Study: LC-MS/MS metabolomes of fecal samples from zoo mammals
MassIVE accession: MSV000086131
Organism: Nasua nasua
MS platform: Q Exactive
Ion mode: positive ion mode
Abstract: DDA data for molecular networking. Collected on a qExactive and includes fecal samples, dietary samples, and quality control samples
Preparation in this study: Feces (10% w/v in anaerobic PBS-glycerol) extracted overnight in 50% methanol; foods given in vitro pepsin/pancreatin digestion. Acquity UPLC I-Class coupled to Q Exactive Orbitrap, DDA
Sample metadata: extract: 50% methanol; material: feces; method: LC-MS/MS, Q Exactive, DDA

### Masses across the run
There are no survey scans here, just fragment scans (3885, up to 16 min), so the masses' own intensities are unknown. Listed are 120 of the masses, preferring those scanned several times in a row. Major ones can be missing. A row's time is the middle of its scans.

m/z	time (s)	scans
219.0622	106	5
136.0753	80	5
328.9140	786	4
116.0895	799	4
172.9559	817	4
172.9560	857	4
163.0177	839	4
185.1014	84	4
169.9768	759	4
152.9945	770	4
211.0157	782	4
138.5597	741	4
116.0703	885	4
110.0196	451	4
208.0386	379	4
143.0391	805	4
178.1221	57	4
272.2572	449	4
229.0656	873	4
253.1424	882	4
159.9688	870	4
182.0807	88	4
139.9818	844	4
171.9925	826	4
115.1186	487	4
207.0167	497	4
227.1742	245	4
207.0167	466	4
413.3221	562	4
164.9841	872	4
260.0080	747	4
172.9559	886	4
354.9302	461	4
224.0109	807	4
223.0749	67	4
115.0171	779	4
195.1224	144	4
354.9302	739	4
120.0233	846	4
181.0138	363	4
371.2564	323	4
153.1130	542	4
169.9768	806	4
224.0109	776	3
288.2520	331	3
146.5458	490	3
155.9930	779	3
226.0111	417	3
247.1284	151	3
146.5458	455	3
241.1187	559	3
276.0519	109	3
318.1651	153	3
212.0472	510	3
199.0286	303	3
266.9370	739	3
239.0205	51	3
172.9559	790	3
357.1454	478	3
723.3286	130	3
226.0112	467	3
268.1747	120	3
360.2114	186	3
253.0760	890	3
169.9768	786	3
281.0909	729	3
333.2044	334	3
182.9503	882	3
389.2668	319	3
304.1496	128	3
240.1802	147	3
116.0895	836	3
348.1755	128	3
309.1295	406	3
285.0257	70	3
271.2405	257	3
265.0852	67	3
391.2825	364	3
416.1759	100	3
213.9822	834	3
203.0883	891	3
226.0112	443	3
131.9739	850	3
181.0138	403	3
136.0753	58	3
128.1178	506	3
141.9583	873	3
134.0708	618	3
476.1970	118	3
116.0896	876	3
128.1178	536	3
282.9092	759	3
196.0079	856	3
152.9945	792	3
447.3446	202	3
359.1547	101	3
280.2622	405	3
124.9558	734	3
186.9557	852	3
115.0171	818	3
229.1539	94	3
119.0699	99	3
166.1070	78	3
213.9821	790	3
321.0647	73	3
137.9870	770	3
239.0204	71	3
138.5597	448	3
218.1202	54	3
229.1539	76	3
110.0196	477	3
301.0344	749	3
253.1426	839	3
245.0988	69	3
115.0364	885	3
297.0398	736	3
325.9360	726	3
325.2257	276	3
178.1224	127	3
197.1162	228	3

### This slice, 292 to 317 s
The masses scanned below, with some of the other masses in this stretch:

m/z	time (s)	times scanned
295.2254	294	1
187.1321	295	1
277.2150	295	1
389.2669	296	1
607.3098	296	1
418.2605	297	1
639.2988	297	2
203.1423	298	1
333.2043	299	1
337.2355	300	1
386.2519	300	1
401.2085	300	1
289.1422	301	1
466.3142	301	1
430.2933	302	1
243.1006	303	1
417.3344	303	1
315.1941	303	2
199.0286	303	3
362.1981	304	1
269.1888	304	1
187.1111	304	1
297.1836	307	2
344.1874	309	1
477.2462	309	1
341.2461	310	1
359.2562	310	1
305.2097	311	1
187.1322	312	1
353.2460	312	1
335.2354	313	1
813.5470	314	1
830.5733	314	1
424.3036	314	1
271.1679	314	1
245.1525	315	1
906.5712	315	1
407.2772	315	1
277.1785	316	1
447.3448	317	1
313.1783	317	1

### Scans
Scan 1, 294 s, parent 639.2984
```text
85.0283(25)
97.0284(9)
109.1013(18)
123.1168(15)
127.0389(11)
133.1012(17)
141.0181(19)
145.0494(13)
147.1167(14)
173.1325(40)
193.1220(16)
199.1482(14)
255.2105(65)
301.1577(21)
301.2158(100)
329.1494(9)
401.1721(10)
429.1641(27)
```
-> Tentative composition C32H47O13+.
Peak formulas, by exact mass:
85.0283 C4H5O2+
97.0284 C5H5O2+
109.1013 C8H13+
123.1168 C9H15+
127.0389 C6H7O3+
133.1012 C10H13+
141.0181 C6H5O4+
145.0494 C6H9O4+
147.1167 C11H15+
173.1325 C13H17+
193.1220 C12H17O2+
199.1482 C15H19+
255.2105 C19H27+
301.1577 C22H21O+
301.2158 C20H29O2+

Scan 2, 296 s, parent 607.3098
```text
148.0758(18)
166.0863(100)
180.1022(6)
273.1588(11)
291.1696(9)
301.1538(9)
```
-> Composition C33H43N4O7+; not identified further.
Peak formulas, by exact mass:
148.0758 C9H10NO+
166.0863 C9H12NO2+
180.1022 C10H14NO2+
273.1588 C16H21N2O2+
291.1696 C16H23N2O3+
301.1538 C17H21N2O3+

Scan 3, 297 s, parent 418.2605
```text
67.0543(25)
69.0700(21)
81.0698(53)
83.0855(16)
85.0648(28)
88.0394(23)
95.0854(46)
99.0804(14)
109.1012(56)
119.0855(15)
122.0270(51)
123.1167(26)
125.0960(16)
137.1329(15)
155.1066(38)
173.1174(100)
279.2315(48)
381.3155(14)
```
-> Ion C21H40NO5S+, likely [M+H]+ of C21H39NO5S; structure open.
Peak formulas, by exact mass:
67.0543 C5H7+
69.0700 C5H9+
81.0698 C6H9+
83.0855 C6H11+
85.0648 C5H9O+
88.0394 C3H6NO2+
95.0854 C7H11+
99.0804 C6H11O+
109.1012 C8H13+
119.0855 C9H11+
122.0270 C3H8NO2S+
123.1167 C9H15+
125.0960 C8H13O+
137.1329 C10H17+
155.1066 C9H15O2+
173.1174 C9H17O3+
279.2315 C18H31O2+

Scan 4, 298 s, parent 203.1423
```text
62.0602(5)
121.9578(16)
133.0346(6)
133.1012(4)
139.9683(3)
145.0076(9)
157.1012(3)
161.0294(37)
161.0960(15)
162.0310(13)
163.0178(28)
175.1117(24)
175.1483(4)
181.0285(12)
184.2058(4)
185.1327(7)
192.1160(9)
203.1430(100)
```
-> Composition C14H19O+; not identified further.

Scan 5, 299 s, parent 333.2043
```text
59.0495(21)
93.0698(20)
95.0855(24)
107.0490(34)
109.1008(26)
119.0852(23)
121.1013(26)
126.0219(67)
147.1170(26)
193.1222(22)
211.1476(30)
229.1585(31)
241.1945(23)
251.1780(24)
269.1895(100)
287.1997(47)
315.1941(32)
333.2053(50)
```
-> Tentative composition C20H29O4+.
Peak formulas, by exact mass:
59.0495 C3H7O+
93.0698 C7H9+
95.0855 C7H11+
107.0490 C7H7O+
109.1008 C8H13+
119.0852 C9H11+
121.1013 C9H13+
147.1170 C11H15+
193.1222 C12H17O2+
211.1476 C16H19+
229.1585 C16H21O+
241.1945 C18H25+ (C2H4O4 lost)
269.1895 C19H25O+ (CH2O2 + H2O lost)
287.1997 C19H27O2+ (CH2O2 lost)
315.1941 C20H27O3+ (H2O lost)
333.2053 C20H29O4+ (precursor)

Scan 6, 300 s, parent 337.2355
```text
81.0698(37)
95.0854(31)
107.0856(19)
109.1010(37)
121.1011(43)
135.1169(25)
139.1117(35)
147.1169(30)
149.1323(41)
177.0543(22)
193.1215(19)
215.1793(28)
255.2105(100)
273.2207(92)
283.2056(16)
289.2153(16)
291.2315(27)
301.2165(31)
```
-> Ion C20H33O4+, likely [M+H]+ of C20H32O4; structure open.
Peak formulas, by exact mass:
81.0698 C6H9+
95.0854 C7H11+
107.0856 C8H11+
109.1010 C8H13+
121.1011 C9H13+
135.1169 C10H15+
139.1117 C9H15O+
147.1169 C11H15+
149.1323 C11H17+
177.0543 C10H9O3+
193.1215 C12H17O2+
215.1793 C16H23+
255.2105 C19H27+
273.2207 C19H29O+ (CH2O2 + H2O lost)
283.2056 C20H27O+ (3 H2O lost)
289.2153 C19H29O2+ (CH4O2 lost)
291.2315 C19H31O2+ (CH2O2 lost)
301.2165 C20H29O2+ (2 H2O lost)

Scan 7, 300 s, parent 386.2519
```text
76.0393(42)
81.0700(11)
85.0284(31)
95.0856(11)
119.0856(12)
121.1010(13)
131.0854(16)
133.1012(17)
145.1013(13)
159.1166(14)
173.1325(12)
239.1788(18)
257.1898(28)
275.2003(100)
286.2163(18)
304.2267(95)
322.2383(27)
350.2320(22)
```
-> Ion C20H36NO6+, likely [M+H]+ of C20H35NO6; structure open.
Peak formulas, by exact mass:
76.0393 C2H6NO2+
81.0700 C6H9+
85.0284 C4H5O2+
95.0856 C7H11+
119.0856 C9H11+
121.1010 C9H13+
131.0854 C10H11+
133.1012 C10H13+
145.1013 C11H13+
159.1166 C12H15+
173.1325 C13H17+
239.1788 C18H23+
257.1898 C18H25O+
275.2003 C18H27O2+
286.2163 C19H28NO+
304.2267 C19H30NO2+
322.2383 C19H32NO3+ (CH2O2 + H2O lost)
350.2320 C20H32NO4+ (2 H2O lost)

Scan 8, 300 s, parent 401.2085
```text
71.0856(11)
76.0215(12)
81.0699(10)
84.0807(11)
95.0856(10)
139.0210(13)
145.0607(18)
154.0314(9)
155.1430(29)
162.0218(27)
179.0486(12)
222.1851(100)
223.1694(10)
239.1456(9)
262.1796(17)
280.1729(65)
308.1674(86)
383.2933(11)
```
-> Ion C19H33N2O5S+, likely [M+H]+ of C19H32N2O5S; structure open. Likely class: Carboxylic acids and derivatives.
Peak formulas, by exact mass:
71.0856 C5H11+
76.0215 C2H6NS+
81.0699 C6H9+
84.0807 C5H10N+
95.0856 C7H11+
139.0210 C7H7OS+
145.0607 C5H9N2O3+
154.0314 C7H8NOS+
155.1430 C10H19O+
162.0218 C5H8NO3S+
222.1851 C14H24NO+
223.1694 C14H23O2+
239.1456 C14H23OS+
262.1796 C16H24NO2+
280.1729 C16H26NOS+
308.1674 C17H26NO2S+ (C2H7NO3 lost)

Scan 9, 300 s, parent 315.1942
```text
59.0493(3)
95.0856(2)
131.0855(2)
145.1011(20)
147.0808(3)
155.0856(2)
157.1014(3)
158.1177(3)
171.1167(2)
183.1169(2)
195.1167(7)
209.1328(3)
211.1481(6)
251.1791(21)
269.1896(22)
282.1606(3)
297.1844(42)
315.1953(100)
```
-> Composition C20H27O3+; not identified further.
Peak formulas, by exact mass:
59.0493 C3H7O+
95.0856 C7H11+
131.0855 C10H11+
145.1011 C11H13+
147.0808 C10H11O+
155.0856 C12H11+
157.1014 C12H13+
171.1167 C13H15+
183.1169 C14H15+
195.1167 C15H15+
209.1328 C16H17+
211.1481 C16H19+
251.1791 C19H23+ (CH2O2 + H2O lost)
269.1896 C19H25O+ (CH2O2 lost)
297.1844 C20H25O2+ (H2O lost)
315.1953 C20H27O3+ (precursor)

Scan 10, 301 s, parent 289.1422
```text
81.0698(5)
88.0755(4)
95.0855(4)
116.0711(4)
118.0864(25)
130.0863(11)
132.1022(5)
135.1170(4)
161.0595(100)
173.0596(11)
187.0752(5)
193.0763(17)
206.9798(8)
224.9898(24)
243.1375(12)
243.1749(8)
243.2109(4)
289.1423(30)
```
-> Losses from the precursor: CH2O2 to 243.1375. Small ions: 130.0863 C6H12NO2+, 118.0864 C5H12NO2+.

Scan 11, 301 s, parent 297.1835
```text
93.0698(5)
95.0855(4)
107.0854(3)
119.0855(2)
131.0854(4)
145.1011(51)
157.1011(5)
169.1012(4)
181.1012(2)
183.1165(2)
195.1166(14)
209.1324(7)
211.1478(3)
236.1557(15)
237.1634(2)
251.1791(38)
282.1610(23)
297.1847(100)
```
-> Composition C20H25O2+; not identified further.
Peak formulas, by exact mass:
93.0698 C7H9+
95.0855 C7H11+
107.0854 C8H11+
119.0855 C9H11+
131.0854 C10H11+
145.1011 C11H13+
157.1011 C12H13+
169.1012 C13H13+
181.1012 C14H13+
183.1165 C14H15+
195.1166 C15H15+
209.1324 C16H17+ (C4H8O2 lost)
211.1478 C16H19+ (C4H6O2 lost)
236.1557 C18H20+•
237.1634 C18H21+ (C2H4O2 lost)
251.1791 C19H23+ (CH2O2 lost)
282.1610 C19H22O2+•
297.1847 C20H25O2+ (precursor)

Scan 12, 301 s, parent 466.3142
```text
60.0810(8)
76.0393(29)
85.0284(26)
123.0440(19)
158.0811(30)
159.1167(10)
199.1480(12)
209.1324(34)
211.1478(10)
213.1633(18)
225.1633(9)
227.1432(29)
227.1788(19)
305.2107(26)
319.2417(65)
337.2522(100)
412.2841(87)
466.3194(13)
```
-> glycocholic acid, C26H43NO6, [M+H]+, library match (level 2). SMILES CC(CCC(=O)NCC(=O)O)C1CCC2C3C(O)CC4CC(O)CCC4(C)C3CC(O)C12C.
Peak formulas, by exact mass:
76.0393 C2H6NO2+
158.0811 C7H12NO3+
159.1167 C12H15+
199.1480 C15H19+
209.1324 C16H17+
211.1478 C16H19+
213.1633 C16H21+
225.1633 C17H21+
227.1432 C16H19O+
227.1788 C17H23+
319.2417 C24H31+
337.2522 C24H33O+
412.2841 C26H38NO3+ (3 H2O lost)
466.3194 C26H44NO6+ (precursor)

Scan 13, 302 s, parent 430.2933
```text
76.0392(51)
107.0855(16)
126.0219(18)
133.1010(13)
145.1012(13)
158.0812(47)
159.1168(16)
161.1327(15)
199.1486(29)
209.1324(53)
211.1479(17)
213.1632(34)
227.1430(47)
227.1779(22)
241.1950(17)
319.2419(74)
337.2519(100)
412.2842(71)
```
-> Elutes with scan 12, and the two masses fit one molecule, C26H43NO6, as [M+H]+ there and [M+H-2H2O]+ here. [M+H-2H2O]+, C26H43NO6, CC(CCC(=O)NCC(=O)O)C1CCC2C3C(O)CC4CC(O)CCC4(C)C3CC(O)C12C, glycocholic acid [level 2].
Peak formulas, by exact mass:
76.0392 C2H6NO2+
107.0855 C8H11+
133.1010 C10H13+
145.1012 C11H13+
158.0812 C7H12NO3+
159.1168 C12H15+
161.1327 C12H17+
199.1486 C15H19+
209.1324 C16H17+
211.1479 C16H19+
213.1632 C16H21+
227.1430 C16H19O+
241.1950 C18H25+
319.2419 C24H31+
337.2519 C24H33O+ (C2H7NO3 lost)
412.2842 C26H38NO3+ (H2O lost)

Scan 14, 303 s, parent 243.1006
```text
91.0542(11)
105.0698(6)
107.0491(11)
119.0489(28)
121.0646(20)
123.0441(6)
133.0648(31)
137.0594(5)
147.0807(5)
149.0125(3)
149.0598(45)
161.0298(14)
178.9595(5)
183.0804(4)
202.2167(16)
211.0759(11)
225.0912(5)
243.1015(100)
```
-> Composition C15H15O3+; not identified further.
Peak formulas, by exact mass:
91.0542 C7H7+
105.0698 C8H9+
107.0491 C7H7O+
119.0489 C8H7O+
121.0646 C8H9O+
123.0441 C7H7O2+
133.0648 C9H9O+
137.0594 C8H9O2+
147.0807 C10H11O+ (C5H4O2 lost)
149.0598 C9H9O2+ (C6H6O lost)
183.0804 C13H11O+ (C2H4O2 lost)
211.0759 C14H11O2+ (CH4O lost)
225.0912 C15H13O2+ (H2O lost)
243.1015 C15H15O3+ (precursor)

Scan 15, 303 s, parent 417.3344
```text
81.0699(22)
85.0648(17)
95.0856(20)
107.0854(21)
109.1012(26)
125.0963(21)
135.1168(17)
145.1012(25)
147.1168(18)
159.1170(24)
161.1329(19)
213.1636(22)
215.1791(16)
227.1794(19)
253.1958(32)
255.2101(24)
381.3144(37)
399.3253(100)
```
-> Composition C27H45O3+; not identified further. Likely class: Steroids and steroid derivatives.
Peak formulas, by exact mass:
81.0699 C6H9+
85.0648 C5H9O+
95.0856 C7H11+
107.0854 C8H11+
109.1012 C8H13+
125.0963 C8H13O+
135.1168 C10H15+
145.1012 C11H13+
147.1168 C11H15+
159.1170 C12H15+
161.1329 C12H17+
213.1636 C16H21+
215.1791 C16H23+
227.1794 C17H23+
255.2101 C19H27+
381.3144 C27H41O+ (2 H2O lost)
399.3253 C27H43O2+ (H2O lost)

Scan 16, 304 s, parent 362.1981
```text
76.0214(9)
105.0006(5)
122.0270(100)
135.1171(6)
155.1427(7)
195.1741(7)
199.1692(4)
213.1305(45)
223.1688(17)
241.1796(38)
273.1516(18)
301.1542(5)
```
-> Ion C17H32NO5S+, likely [M+H]+ of C17H31NO5S; structure open.
Peak formulas, by exact mass:
76.0214 C2H6NS+
105.0006 C3H5O2S+
122.0270 C3H8NO2S+
135.1171 C10H15+
155.1427 C10H19O+
195.1741 C13H23O+
199.1692 C12H23O2+
213.1305 C12H21OS+
223.1688 C14H23O2+
241.1796 C14H25O3+
273.1516 C14H25O3S+ (C3H7NO2 lost)

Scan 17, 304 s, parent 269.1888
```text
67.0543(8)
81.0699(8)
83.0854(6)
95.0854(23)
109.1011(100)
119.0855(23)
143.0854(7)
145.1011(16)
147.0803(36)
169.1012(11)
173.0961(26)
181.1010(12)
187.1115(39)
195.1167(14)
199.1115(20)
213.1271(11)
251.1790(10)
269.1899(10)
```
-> Composition C19H25O+; not identified further.
Peak formulas, by exact mass:
67.0543 C5H7+
81.0699 C6H9+
83.0854 C6H11+
95.0854 C7H11+
109.1011 C8H13+
119.0855 C9H11+
143.0854 C11H11+
145.1011 C11H13+
147.0803 C10H11O+
169.1012 C13H13+
173.0961 C12H13O+ (C7H12 lost)
181.1010 C14H13+ (C5H12O lost)
187.1115 C13H15O+ (C6H10 lost)
195.1167 C15H15+ (C4H10O lost)
199.1115 C14H15O+ (C5H10 lost)
213.1271 C15H17O+ (C4H8 lost)
251.1790 C19H23+ (H2O lost)
269.1899 C19H25O+ (precursor)

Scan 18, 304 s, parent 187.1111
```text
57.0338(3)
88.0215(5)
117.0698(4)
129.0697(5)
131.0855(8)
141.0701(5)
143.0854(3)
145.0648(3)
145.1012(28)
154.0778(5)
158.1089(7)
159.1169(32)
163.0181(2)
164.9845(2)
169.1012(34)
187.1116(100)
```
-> Composition C13H15O+; not identified further.
Peak formulas, by exact mass:
57.0338 C3H5O+
117.0698 C9H9+ (C4H6O lost)
129.0697 C10H9+ (C3H6O lost)
131.0855 C10H11+ (C3H4O lost)
141.0701 C11H9+ (C2H6O lost)
143.0854 C11H11+ (C2H4O lost)
145.0648 C10H9O+ (C3H6 lost)
145.1012 C11H13+ (C2H2O lost)
154.0778 C12H10+•
158.1089 C12H14+•
159.1169 C12H15+ (CO lost)
169.1012 C13H13+ (H2O lost)
187.1116 C13H15O+ (precursor)

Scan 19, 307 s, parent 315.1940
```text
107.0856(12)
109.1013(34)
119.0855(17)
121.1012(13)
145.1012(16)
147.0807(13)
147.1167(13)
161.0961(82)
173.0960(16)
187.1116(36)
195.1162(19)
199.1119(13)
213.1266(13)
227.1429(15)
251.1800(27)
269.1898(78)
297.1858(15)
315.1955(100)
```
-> Level 3: related to the [M+H-H2O]+ ion of 7-hydroxy-1,4a-dimethyl-9-oxo-7-propan-2-yl-2,3,4,4b,5,6,10,10a-octahydrophenanthrene-1-carboxylic acid, CC(C)C1(O)C=C2C(=O)CC3C(C)(C(=O)O)CCCC3(C)C2CC1, with -H2 (-2.0157 Da). That gives C20H27O3+. Treat the relationship as a lead only.
Peak formulas, by exact mass:
107.0856 C8H11+
109.1013 C8H13+
119.0855 C9H11+
121.1012 C9H13+
145.1012 C11H13+
147.0807 C10H11O+
147.1167 C11H15+
161.0961 C11H13O+
173.0960 C12H13O+
187.1116 C13H15O+
195.1162 C15H15+
199.1119 C14H15O+
213.1266 C15H17O+
227.1429 C16H19O+ (C4H8O2 lost)
251.1800 C19H23+ (CH2O2 + H2O lost)
269.1898 C19H25O+ (CH2O2 lost)
297.1858 C20H25O2+ (H2O lost)
315.1955 C20H27O3+ (precursor)

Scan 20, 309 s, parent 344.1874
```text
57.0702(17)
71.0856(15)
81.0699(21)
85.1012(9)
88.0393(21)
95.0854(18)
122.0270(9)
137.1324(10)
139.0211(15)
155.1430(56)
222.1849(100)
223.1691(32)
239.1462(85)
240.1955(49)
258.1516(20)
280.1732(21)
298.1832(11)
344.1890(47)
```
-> Ion C17H30NO4S+, likely [M+H]+ of C17H29NO4S; structure open. Likely class: Carboxylic acids and derivatives.
Peak formulas, by exact mass:
57.0702 C4H9+
71.0856 C5H11+
81.0699 C6H9+
85.1012 C6H13+
88.0393 C3H6NO2+
95.0854 C7H11+
122.0270 C3H8NO2S+
137.1324 C10H17+
139.0211 C7H7OS+
155.1430 C10H19O+
222.1849 C14H24NO+
223.1691 C14H23O2+
239.1462 C14H23OS+
240.1955 C14H26NO2+
258.1516 C13H24NO2S+ (C4H6O2 lost)
280.1732 C16H26NOS+ (CH2O2 + H2O lost)
298.1832 C16H28NO2S+ (CH2O2 lost)
344.1890 C17H30NO4S+ (precursor)

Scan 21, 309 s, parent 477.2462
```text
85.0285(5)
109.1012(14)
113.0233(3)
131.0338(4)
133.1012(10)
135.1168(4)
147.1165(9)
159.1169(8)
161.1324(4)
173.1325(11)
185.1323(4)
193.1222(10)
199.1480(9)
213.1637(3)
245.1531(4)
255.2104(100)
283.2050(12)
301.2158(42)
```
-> Composition C26H37O8+; not identified further.
Peak formulas, by exact mass:
85.0285 C4H5O2+
109.1012 C8H13+
133.1012 C10H13+
147.1165 C11H15+
159.1169 C12H15+
161.1324 C12H17+
173.1325 C13H17+
193.1222 C12H17O2+
199.1480 C15H19+
255.2104 C19H27+
283.2050 C20H27O+
301.2158 C20H29O2+

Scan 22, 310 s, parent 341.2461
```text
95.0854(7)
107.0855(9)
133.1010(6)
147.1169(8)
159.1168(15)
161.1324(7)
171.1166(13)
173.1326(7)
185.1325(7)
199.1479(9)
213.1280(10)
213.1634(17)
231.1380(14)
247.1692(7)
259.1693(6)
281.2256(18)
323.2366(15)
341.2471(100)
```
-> Composition C23H33O2+; not identified further.
Peak formulas, by exact mass:
95.0854 C7H11+
107.0855 C8H11+
133.1010 C10H13+
147.1169 C11H15+
159.1168 C12H15+
161.1324 C12H17+
171.1166 C13H15+
173.1326 C13H17+
185.1325 C14H17+
199.1479 C15H19+
213.1280 C15H17O+
213.1634 C16H21+
231.1380 C15H19O2+
247.1692 C16H23O2+ (C7H10 lost)
259.1693 C17H23O2+ (C6H10 lost)
281.2256 C21H29+ (C2H4O2 lost)
323.2366 C23H31O+ (H2O lost)
341.2471 C23H33O2+ (precursor)

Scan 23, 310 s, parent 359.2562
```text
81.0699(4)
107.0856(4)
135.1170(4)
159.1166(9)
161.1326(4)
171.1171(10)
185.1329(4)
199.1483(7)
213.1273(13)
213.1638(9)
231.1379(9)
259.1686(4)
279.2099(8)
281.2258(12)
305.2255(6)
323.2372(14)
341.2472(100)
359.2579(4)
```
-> Composition C23H35O3+; not identified further.
Peak formulas, by exact mass:
159.1166 C12H15+
171.1171 C13H15+
185.1329 C14H17+
199.1483 C15H19+
213.1273 C15H17O+
213.1638 C16H21+
231.1379 C15H19O2+
259.1686 C17H23O2+
279.2099 C21H27+
281.2258 C21H29+ (C2H6O3 lost)
305.2255 C23H29+ (3 H2O lost)
323.2372 C23H31O+ (2 H2O lost)
341.2472 C23H33O2+ (H2O lost)
359.2579 C23H35O3+ (precursor)

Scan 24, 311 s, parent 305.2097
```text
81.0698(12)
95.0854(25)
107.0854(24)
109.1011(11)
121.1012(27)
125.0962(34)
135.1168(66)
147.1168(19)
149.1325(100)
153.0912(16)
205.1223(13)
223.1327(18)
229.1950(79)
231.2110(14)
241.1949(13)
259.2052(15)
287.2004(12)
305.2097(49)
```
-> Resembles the [M+H-H2O]+ spectrum of FA 18:3;O (m/z 277.2162); the precursor differs by +CO. That gives C19H29O3+. Treat the relationship as a lead only.
Peak formulas, by exact mass:
81.0698 C6H9+
95.0854 C7H11+
107.0854 C8H11+
109.1011 C8H13+
121.1012 C9H13+
125.0962 C8H13O+
135.1168 C10H15+
147.1168 C11H15+
149.1325 C11H17+
223.1327 C13H19O3+ (C6H10 lost)
231.2110 C17H27+ (C2H2O3 lost)
241.1949 C18H25+ (CH2O2 + H2O lost)
259.2052 C18H27O+ (CH2O2 lost)
287.2004 C19H27O2+ (H2O lost)
305.2097 C19H29O3+ (precursor)

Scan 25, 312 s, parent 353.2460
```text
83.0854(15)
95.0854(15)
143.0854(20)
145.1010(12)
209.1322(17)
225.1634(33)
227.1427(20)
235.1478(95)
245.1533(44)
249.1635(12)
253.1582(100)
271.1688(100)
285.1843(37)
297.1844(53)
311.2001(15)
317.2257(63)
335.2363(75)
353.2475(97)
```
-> Composition C24H33O2+; not identified further. Likely class: Steroids and steroid derivatives.
Peak formulas, by exact mass:
83.0854 C6H11+
95.0854 C7H11+
143.0854 C11H11+
145.1010 C11H13+
209.1322 C16H17+
225.1634 C17H21+
227.1427 C16H19O+
235.1478 C18H19+
245.1533 C16H21O2+
249.1635 C19H21+
253.1582 C18H21O+
271.1688 C18H23O2+ (C6H10 lost)
285.1843 C19H25O2+ (C5H8 lost)
297.1844 C20H25O2+ (C4H8 lost)
311.2001 C21H27O2+ (C3H6 lost)
317.2257 C24H29+ (2 H2O lost)
335.2363 C24H31O+ (H2O lost)
353.2475 C24H33O2+ (precursor)

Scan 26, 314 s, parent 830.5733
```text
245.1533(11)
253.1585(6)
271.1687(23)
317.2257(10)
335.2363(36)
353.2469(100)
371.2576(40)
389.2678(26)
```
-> Likely 3-Dehydrocholic acid, CC(CCC(=O)O)C1CCC2C3C(O)CC4CC(=O)CCC4(C)C3CC(O)C12C or a close isomer (C24H38O5, [2M+NH4]+). This ion alone may not settle the call.
Peak formulas, by exact mass:
245.1533 C16H21O2+
253.1585 C18H21O+
271.1687 C18H23O2+
317.2257 C24H29+
335.2363 C24H31O+
353.2469 C24H33O2+
371.2576 C24H35O3+
389.2678 C24H37O4+

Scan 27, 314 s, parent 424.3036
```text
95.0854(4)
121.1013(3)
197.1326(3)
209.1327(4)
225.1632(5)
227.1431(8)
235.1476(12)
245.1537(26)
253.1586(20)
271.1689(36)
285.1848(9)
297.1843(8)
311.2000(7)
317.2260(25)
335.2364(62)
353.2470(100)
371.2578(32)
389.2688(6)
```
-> Comes out with scan 26, and the two masses fit one molecule, C24H38O5, as [2M+NH4]+ there and [M+NH4]+ here. Without that clue: [M+NH4]+ of C24H38O5; best candidate, uncertain: 7-Ketodeoxycholic acid, CC(CCC(=O)O)C1CCC2C3C(=O)CC4CC(O)CCC4(C)C3CC(O)C12C.
Peak formulas, by exact mass:
95.0854 C7H11+
209.1327 C16H17+
225.1632 C17H21+
227.1431 C16H19O+
311.2000 C21H27O2+
335.2364 C24H31O+
353.2470 C24H33O2+
371.2578 C24H35O3+ (2 H2O + NH3 lost)
389.2688 C24H37O4+ (H2O + NH3 lost)
Chance of each structure for C24H38O5 [M+NH4]+:
0.66 7-Ketodeoxycholic acid, CC(CCC(=O)O)C1CCC2C3C(=O)CC4CC(O)CCC4(C)C3CC(O)C12C
0.34 something else

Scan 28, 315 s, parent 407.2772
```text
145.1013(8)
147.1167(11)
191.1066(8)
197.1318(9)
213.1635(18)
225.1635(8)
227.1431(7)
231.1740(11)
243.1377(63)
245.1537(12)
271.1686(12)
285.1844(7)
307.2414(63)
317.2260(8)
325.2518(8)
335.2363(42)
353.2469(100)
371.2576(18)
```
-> Comes out with scan 26, and the two masses fit one molecule, C24H38O5, as [2M+NH4]+ there and [M+H]+ here. From this scan alone: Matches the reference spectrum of 3-alpha-7-beta-12-keto. Formula C24H38O5, ion [M+H]+, structure CC(CCC(=O)O)C1CCC2C3C(O)CC4CC(O)CCC4(C)C3CC(=O)C12C.
Peak formulas, by exact mass:
145.1013 C11H13+
147.1167 C11H15+
191.1066 C12H15O2+
197.1318 C15H17+
213.1635 C16H21+
231.1740 C16H23O+
245.1537 C16H21O2+
307.2414 C23H31+
317.2260 C24H29+
325.2518 C23H33O+
335.2363 C24H31O+
353.2469 C24H33O2+ (3 H2O lost)
371.2576 C24H35O3+ (2 H2O lost)

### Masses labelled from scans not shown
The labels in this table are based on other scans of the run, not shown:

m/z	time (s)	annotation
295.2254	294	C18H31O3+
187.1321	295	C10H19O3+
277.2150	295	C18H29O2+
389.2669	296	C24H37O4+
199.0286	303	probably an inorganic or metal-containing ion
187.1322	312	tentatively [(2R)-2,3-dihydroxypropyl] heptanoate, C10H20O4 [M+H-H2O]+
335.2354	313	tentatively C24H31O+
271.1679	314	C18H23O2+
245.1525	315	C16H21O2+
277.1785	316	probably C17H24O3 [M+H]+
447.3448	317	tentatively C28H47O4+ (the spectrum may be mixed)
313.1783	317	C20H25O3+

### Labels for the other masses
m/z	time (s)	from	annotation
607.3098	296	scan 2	C33H43N4O7+
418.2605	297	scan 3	probably C21H39NO5S [M+H]+
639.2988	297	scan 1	tentatively C32H47O13+
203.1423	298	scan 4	probably C14H19O+
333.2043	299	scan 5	tentatively C20H29O4+
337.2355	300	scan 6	probably C20H32O4 [M+H]+
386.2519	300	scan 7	probably C20H35NO6 [M+H]+
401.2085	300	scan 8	probably C19H32N2O5S [M+H]+
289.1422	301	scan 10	unlabelled
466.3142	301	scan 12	putatively glycocholic acid, C26H43NO6 [M+H]+
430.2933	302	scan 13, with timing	probably [M+H-2H2O]+ of the molecule that gives 466.3142 (putatively glycocholic acid)
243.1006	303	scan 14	C15H15O3+
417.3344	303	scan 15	C27H45O3+
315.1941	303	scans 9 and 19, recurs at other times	C20H27O3+ (perhaps background, or a peak's tail)
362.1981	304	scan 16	probably C17H31NO5S [M+H]+
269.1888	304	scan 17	C19H25O+
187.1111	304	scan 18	C13H15O+
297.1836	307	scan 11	C20H25O2+
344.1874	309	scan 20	probably C17H29NO4S [M+H]+
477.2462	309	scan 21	C26H37O8+
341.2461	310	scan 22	C23H33O2+
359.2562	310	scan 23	C23H35O3+
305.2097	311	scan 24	C19H29O3+
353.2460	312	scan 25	C24H33O2+
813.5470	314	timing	probably [2M+H]+ of the molecule that gives 407.2772 (putatively 3-alpha-7-beta-12-keto)
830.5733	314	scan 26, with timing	likely 3-Dehydrocholic acid or an isomer, C24H38O5 [2M+NH4]+, though it may just be [2M+NH4]+ of the molecule that gives 407.2772 (putatively 3-alpha-7-beta-12-keto)
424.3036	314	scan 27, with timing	tentatively 7-Ketodeoxycholic acid, C24H38O5 [M+NH4]+, though it may just be [M+NH4]+ of the molecule that gives 407.2772 (putatively 3-alpha-7-beta-12-keto)
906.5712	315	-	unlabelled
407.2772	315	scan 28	putatively 3-alpha-7-beta-12-keto, C24H38O5 [M+H]+

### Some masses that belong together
- At 301 s, 2 masses probably come from one molecule, putatively glycocholic acid (C26H43NO6): 466.3142 [M+H]+ and 430.2933 [M+H-2H2O]+.
- At 315 s, 2 masses probably come from one molecule, putatively 3-alpha-7-beta-12-keto (C24H38O5): 407.2772 [M+H]+ and 813.5470 [2M+H]+.